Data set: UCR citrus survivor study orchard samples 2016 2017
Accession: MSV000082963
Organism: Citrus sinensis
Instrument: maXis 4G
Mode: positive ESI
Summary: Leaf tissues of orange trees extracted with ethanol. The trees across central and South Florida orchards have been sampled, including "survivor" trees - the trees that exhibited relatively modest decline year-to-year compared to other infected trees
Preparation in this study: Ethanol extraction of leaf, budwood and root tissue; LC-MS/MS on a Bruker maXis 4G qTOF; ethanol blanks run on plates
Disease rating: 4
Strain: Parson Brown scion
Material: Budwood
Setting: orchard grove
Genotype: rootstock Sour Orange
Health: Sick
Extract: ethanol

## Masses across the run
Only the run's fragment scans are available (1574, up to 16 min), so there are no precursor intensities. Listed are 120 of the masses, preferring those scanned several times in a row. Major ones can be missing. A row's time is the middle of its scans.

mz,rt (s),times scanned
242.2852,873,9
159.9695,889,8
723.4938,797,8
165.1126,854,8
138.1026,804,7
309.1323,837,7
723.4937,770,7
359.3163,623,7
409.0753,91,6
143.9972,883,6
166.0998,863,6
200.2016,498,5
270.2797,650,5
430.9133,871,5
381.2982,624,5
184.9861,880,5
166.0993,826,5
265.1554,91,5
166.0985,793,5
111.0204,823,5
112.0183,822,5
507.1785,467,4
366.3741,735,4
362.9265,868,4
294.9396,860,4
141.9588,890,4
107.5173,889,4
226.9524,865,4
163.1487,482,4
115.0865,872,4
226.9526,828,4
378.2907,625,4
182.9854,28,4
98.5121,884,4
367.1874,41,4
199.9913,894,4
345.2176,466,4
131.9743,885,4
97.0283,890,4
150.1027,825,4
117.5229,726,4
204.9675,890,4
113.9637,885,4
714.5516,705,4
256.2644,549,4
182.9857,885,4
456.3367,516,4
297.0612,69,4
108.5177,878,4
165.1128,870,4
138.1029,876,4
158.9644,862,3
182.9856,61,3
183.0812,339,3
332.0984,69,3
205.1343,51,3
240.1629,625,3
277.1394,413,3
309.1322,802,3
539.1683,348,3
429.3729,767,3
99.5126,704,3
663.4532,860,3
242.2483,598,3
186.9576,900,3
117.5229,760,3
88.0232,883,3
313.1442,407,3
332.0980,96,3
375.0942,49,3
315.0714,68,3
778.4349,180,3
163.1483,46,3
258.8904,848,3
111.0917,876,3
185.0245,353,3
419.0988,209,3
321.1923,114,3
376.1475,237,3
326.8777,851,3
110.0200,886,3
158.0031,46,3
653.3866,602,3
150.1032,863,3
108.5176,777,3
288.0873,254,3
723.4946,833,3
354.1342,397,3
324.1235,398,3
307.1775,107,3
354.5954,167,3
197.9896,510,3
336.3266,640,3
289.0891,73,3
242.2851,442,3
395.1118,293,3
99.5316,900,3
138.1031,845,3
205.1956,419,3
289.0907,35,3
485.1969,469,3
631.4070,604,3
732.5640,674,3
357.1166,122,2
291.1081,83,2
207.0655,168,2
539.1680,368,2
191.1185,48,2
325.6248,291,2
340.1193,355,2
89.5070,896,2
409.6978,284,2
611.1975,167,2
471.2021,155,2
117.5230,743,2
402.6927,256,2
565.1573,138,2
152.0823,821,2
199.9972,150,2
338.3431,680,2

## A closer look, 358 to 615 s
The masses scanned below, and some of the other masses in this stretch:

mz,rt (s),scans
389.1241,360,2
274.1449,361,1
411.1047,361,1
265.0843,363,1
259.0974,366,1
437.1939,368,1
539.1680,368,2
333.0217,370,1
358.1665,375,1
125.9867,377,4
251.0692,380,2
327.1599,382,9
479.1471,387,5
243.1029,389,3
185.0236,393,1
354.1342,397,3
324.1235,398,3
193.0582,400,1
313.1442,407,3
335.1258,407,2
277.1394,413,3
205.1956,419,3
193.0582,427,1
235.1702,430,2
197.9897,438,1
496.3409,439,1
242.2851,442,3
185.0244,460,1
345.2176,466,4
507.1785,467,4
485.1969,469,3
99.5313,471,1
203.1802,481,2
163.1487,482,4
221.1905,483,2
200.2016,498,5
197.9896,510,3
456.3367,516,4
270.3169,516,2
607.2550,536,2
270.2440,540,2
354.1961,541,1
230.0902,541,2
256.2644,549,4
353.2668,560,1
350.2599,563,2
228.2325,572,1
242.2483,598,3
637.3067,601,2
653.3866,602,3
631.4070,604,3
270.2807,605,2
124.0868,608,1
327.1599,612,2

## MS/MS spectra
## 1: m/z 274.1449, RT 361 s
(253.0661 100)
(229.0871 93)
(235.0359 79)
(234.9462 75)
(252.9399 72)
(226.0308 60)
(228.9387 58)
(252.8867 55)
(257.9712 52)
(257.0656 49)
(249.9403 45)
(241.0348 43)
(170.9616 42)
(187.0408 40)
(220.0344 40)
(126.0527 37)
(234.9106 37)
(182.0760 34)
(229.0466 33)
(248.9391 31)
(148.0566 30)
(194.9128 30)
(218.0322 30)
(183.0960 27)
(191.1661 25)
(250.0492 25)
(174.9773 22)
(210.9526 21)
Ion formula probably C16H20NO3+. A better scan would help confirm this. Some main peaks are unassigned, so the spectrum may be mixed.

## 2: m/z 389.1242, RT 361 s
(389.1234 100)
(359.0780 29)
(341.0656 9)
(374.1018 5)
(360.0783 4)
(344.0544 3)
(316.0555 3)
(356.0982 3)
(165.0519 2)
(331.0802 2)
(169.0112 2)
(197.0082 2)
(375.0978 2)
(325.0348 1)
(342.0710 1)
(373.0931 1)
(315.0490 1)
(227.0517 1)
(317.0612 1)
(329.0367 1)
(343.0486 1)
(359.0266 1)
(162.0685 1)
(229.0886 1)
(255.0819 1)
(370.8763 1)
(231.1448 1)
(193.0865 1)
5-Demethylnobiletin, COc1ccc(-c2cc(=O)c3c(O)c(OC)c(OC)c(OC)c3o2)cc1OC or a close isomer (C20H20O8, [M+H]+). Likely class: Flavonoids.
Possible structures for C20H20O8 [M+H]+ (probability): 0.41 5-Demethylnobiletin, COc1ccc(-c2cc(=O)c3c(O)c(OC)c(OC)c(OC)c3o2)cc1OC; 0.07 UNII-8YB4C23QVN, COc1ccc(-c2cc(=O)c3c(OC)c(OC)c(O)c(OC)c3o2)cc1OC; 0.52 something else
Peaks: 197.0082 C8H5O6+; 315.0490 C16H11O7+ (C4H10O lost); 331.0802 C17H15O7+ (C3H6O lost); 341.0656 C18H13O7+; 359.0780 C18H15O8+ (C2H6 lost); 373.0931 C19H17O8+ (CH4 lost); 389.1234 C20H21O8+ (precursor)

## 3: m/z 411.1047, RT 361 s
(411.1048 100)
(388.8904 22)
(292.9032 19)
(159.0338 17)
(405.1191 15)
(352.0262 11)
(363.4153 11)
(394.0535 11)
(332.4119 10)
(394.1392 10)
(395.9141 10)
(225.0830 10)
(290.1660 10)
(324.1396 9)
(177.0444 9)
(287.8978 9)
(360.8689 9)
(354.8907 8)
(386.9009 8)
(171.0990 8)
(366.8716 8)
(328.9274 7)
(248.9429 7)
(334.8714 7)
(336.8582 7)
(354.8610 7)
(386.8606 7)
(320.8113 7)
Elutes with scan 2, and the two masses fit one molecule, C20H20O8, as [M+H]+ there and [M+Na]+ here. That would make the ion C20H20NaO8+.

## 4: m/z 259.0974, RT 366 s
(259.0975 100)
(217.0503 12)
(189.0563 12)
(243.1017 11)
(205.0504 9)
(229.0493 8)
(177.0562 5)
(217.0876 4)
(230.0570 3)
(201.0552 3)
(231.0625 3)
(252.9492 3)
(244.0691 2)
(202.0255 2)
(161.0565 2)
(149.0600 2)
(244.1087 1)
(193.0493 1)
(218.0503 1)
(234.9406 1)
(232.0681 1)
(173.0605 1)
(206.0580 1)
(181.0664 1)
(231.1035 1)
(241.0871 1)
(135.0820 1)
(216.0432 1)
Ion C15H15O4+, likely [M+H]+ of C15H14O4; structure open.
Peaks: 149.0600 C9H9O2+; 173.0605 C11H9O2+ (C4H6O2 lost); 193.0493 C10H9O4+ (C5H6 lost); 201.0552 C12H9O3+ (C3H6O lost); 205.0504 C11H9O4+ (C4H6 lost); 217.0503 C12H9O4+ (C3H6 lost); 217.0876 C13H13O3+ (C2H2O lost); 229.0493 C13H9O4+ (C2H6 lost); 241.0871 C15H13O3+ (H2O lost); 259.0975 C15H15O4+ (precursor)

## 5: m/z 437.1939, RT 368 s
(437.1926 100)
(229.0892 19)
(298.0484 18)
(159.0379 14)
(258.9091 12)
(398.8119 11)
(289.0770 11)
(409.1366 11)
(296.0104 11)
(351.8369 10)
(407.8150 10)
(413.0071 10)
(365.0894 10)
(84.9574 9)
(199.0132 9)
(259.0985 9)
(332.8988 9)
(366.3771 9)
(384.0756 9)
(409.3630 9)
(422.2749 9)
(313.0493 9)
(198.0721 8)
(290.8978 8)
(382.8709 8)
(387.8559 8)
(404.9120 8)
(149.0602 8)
Ion formula probably C24H30NaO6+. This ion alone may not settle the call. Some main peaks are unassigned, so the spectrum may be mixed.

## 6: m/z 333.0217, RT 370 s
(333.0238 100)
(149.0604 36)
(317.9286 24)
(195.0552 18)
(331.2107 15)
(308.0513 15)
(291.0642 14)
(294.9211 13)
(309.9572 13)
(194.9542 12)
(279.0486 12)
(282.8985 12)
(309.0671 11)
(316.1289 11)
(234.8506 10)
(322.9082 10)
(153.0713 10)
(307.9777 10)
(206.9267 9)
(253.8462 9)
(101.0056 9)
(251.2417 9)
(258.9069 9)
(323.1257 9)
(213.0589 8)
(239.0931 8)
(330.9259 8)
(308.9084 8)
The ion is C14H9ClF2N2NaO2+. This ion alone may not settle the call. Some main peaks are unassigned, so the spectrum may be mixed.

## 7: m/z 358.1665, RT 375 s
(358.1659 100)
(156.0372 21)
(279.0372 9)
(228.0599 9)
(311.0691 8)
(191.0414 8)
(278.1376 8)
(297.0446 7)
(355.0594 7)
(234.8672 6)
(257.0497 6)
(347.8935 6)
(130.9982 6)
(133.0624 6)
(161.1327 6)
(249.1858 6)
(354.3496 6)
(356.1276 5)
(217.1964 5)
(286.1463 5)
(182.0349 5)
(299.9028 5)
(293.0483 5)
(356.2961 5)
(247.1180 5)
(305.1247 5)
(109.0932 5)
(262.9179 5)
Ion formula probably C20H24NO5+. A better scan would help confirm this.

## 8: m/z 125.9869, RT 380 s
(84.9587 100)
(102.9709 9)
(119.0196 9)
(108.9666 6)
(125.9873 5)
Reads as inorganic or metal-containing ion.

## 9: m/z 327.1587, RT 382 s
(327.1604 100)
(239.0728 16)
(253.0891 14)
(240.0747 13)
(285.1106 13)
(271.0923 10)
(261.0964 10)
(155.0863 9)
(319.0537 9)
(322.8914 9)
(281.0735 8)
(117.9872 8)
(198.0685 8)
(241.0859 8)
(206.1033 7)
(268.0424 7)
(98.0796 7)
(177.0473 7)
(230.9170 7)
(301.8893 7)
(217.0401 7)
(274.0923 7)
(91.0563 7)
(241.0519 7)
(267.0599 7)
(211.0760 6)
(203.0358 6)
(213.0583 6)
Ion formula probably C20H23O4+.

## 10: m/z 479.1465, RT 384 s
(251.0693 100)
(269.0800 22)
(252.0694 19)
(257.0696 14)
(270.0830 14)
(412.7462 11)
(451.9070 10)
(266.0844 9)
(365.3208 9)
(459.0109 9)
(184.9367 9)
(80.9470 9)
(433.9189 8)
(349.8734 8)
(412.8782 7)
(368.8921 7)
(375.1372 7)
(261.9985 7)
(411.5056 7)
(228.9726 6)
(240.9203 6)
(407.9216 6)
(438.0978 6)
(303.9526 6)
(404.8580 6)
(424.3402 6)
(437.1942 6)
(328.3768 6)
The ion is C28H24NaO6+. A better scan would help confirm this.

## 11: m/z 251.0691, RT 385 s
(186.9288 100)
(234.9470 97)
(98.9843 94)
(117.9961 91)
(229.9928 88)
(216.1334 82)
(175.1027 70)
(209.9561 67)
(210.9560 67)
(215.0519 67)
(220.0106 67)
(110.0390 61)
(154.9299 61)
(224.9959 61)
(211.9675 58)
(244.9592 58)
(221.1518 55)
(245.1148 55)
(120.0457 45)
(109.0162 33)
The ion is C14H12NaO3+. This ion alone may not settle the call.

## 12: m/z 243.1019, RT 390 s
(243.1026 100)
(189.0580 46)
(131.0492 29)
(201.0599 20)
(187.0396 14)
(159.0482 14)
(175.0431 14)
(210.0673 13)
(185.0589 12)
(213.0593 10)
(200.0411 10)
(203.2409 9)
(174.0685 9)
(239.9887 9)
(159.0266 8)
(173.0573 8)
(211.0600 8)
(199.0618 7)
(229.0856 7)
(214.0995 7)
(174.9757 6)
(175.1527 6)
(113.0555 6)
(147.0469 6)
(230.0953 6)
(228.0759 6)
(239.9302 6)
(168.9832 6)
The ion is C15H15O3+.

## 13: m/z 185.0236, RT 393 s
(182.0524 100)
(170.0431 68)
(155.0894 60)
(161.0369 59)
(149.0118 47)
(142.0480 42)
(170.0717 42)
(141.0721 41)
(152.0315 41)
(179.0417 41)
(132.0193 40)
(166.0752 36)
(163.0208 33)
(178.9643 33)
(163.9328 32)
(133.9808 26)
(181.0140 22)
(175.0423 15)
Ion formula probably C11H5O3+. This ion alone may not settle the call. Some main peaks are unassigned, so the spectrum may be mixed.

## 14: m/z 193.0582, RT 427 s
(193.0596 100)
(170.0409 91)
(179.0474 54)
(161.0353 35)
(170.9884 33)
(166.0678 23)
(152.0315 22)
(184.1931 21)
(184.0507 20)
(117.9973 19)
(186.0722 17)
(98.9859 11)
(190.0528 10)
Likely calcium adduct ion: CaC6H17O2S+.

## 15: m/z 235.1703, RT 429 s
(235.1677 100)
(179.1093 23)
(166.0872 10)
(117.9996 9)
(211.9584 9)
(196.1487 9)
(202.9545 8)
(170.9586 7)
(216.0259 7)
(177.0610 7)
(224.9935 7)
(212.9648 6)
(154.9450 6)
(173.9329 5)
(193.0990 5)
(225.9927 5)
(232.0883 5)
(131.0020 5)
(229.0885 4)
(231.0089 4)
Ion formula probably C15H23O2+. A better scan would help confirm this.

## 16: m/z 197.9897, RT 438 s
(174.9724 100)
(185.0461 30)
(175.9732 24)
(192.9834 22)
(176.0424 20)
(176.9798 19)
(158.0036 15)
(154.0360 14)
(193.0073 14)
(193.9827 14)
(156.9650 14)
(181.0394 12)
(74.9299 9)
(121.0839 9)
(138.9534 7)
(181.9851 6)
Reads as inorganic or metal-containing ion. A better scan would help confirm this.

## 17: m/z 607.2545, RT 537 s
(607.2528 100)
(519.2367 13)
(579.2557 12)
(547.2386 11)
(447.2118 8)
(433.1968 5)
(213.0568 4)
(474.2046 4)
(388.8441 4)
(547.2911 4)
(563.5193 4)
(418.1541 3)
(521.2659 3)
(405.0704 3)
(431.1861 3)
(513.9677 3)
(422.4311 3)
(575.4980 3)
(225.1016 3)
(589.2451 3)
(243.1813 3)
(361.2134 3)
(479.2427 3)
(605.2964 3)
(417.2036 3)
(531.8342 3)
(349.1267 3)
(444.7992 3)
Ion formula probably C35H35N4O6+.
Peaks: 225.1016 C14H13N2O+; 243.1813 C11H23N4O2+; 418.1541 C27H20N3O2+; 519.2367 C32H31N4O3+ (C3H4O3 lost); 579.2557 C34H35N4O5+ (CO lost); 589.2451 C35H33N4O5+ (H2O lost); 607.2528 C35H35N4O6+ (precursor)

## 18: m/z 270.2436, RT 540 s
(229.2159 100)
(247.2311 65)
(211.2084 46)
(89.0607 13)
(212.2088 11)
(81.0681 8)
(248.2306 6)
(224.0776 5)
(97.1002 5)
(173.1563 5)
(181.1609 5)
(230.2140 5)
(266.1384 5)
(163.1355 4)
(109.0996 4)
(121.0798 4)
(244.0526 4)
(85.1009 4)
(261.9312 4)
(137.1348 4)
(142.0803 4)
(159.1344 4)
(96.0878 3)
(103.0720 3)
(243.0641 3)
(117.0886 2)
Ion formula probably C16H32NO2+. A better scan would help confirm this.

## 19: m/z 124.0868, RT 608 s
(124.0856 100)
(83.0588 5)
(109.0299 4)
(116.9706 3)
The ion is C6H10N3+. A better scan would help confirm this.

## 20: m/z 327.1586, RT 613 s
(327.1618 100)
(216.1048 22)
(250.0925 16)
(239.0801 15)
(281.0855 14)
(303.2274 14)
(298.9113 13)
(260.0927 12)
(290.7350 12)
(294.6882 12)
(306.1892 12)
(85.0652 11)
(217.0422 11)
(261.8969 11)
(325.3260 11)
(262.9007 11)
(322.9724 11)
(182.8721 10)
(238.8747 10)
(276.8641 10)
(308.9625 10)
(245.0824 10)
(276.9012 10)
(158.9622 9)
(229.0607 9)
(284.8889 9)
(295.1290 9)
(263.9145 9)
The ion is C20H23O4+. A better scan would help confirm this. Some main peaks are unassigned, so the spectrum may be mixed.

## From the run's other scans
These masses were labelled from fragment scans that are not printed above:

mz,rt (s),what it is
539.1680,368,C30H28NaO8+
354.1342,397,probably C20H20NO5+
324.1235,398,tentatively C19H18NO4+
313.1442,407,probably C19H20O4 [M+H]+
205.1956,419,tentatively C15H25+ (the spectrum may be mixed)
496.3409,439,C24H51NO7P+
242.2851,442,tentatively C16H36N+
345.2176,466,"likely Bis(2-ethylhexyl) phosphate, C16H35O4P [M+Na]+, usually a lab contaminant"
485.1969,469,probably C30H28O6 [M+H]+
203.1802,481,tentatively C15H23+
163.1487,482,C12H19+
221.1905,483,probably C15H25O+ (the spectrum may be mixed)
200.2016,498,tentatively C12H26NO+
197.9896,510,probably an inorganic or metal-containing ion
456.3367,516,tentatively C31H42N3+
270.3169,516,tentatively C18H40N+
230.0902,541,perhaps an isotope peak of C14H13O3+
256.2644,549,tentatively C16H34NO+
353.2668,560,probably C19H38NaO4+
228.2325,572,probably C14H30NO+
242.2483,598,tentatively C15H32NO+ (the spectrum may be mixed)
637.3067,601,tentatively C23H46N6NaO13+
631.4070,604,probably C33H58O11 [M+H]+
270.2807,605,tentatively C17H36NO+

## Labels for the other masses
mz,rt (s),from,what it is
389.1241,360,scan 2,"5-Demethylnobiletin or an isomer, C20H20O8 [M+H]+"
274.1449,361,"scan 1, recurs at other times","tentatively C16H20NO3+ (the spectrum may be mixed) (perhaps background, or a peak's tail)"
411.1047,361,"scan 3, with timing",probably [M+Na]+ of the molecule that gives 389.1241 (5-Demethylnobiletin or an isomer)
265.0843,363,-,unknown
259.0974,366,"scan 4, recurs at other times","probably C15H14O4 [M+H]+ (perhaps background, or a peak's tail)"
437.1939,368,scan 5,tentatively C24H30NaO6+ (the spectrum may be mixed)
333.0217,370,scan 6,probably C14H9ClF2N2NaO2+ (the spectrum may be mixed)
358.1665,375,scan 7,tentatively C20H24NO5+
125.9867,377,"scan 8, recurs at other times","probably an inorganic or metal-containing ion (perhaps background, or a peak's tail)"
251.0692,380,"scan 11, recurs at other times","probably C14H12NaO3+ (perhaps background, or a peak's tail)"
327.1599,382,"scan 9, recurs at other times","tentatively C20H23O4+ (perhaps background, or a peak's tail)"
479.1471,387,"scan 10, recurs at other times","probably C28H24NaO6+ (perhaps background, or a peak's tail)"
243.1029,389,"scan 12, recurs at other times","probably C15H15O3+ (perhaps background, or a peak's tail)"
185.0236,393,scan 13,tentatively C11H5O3+ (the spectrum may be mixed)
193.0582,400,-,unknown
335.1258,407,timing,probably [M+Na]+ of the molecule that gives 313.1442 (C19H20O4)
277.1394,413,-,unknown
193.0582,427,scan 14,probably a calcium adduct ion
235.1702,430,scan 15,tentatively C15H23O2+
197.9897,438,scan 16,probably an inorganic or metal-containing ion
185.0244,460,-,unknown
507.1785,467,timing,probably [M+Na]+ of the molecule that gives 485.1969 (C30H28O6)
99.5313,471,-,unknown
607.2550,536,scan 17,tentatively C35H35N4O6+
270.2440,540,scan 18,tentatively C16H32NO2+
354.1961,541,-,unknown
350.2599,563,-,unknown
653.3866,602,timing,probably [M+Na]+ of the molecule that gives 631.4070 (C33H58O11)
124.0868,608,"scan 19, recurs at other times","probably C6H10N3+ (perhaps background, or a peak's tail)"
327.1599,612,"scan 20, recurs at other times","probably C20H23O4+ (the spectrum may be mixed) (perhaps background, or a peak's tail)"

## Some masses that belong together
- At 360 s, 2 masses probably come from one molecule, 5-Demethylnobiletin or an isomer (C20H20O8): 389.1241 [M+H]+ and 411.1047 [M+Na]+.
- At 407 s, 2 masses probably come from one molecule, C19H20O4: 313.1442 [M+H]+ and 335.1258 [M+Na]+.
- At 469 s, 2 masses probably come from one molecule, C30H28O6: 485.1969 [M+H]+ and 507.1785 [M+Na]+.
- At 604 s, 2 masses probably come from one molecule, C33H58O11: 631.4070 [M+H]+ and 653.3866 [M+Na]+.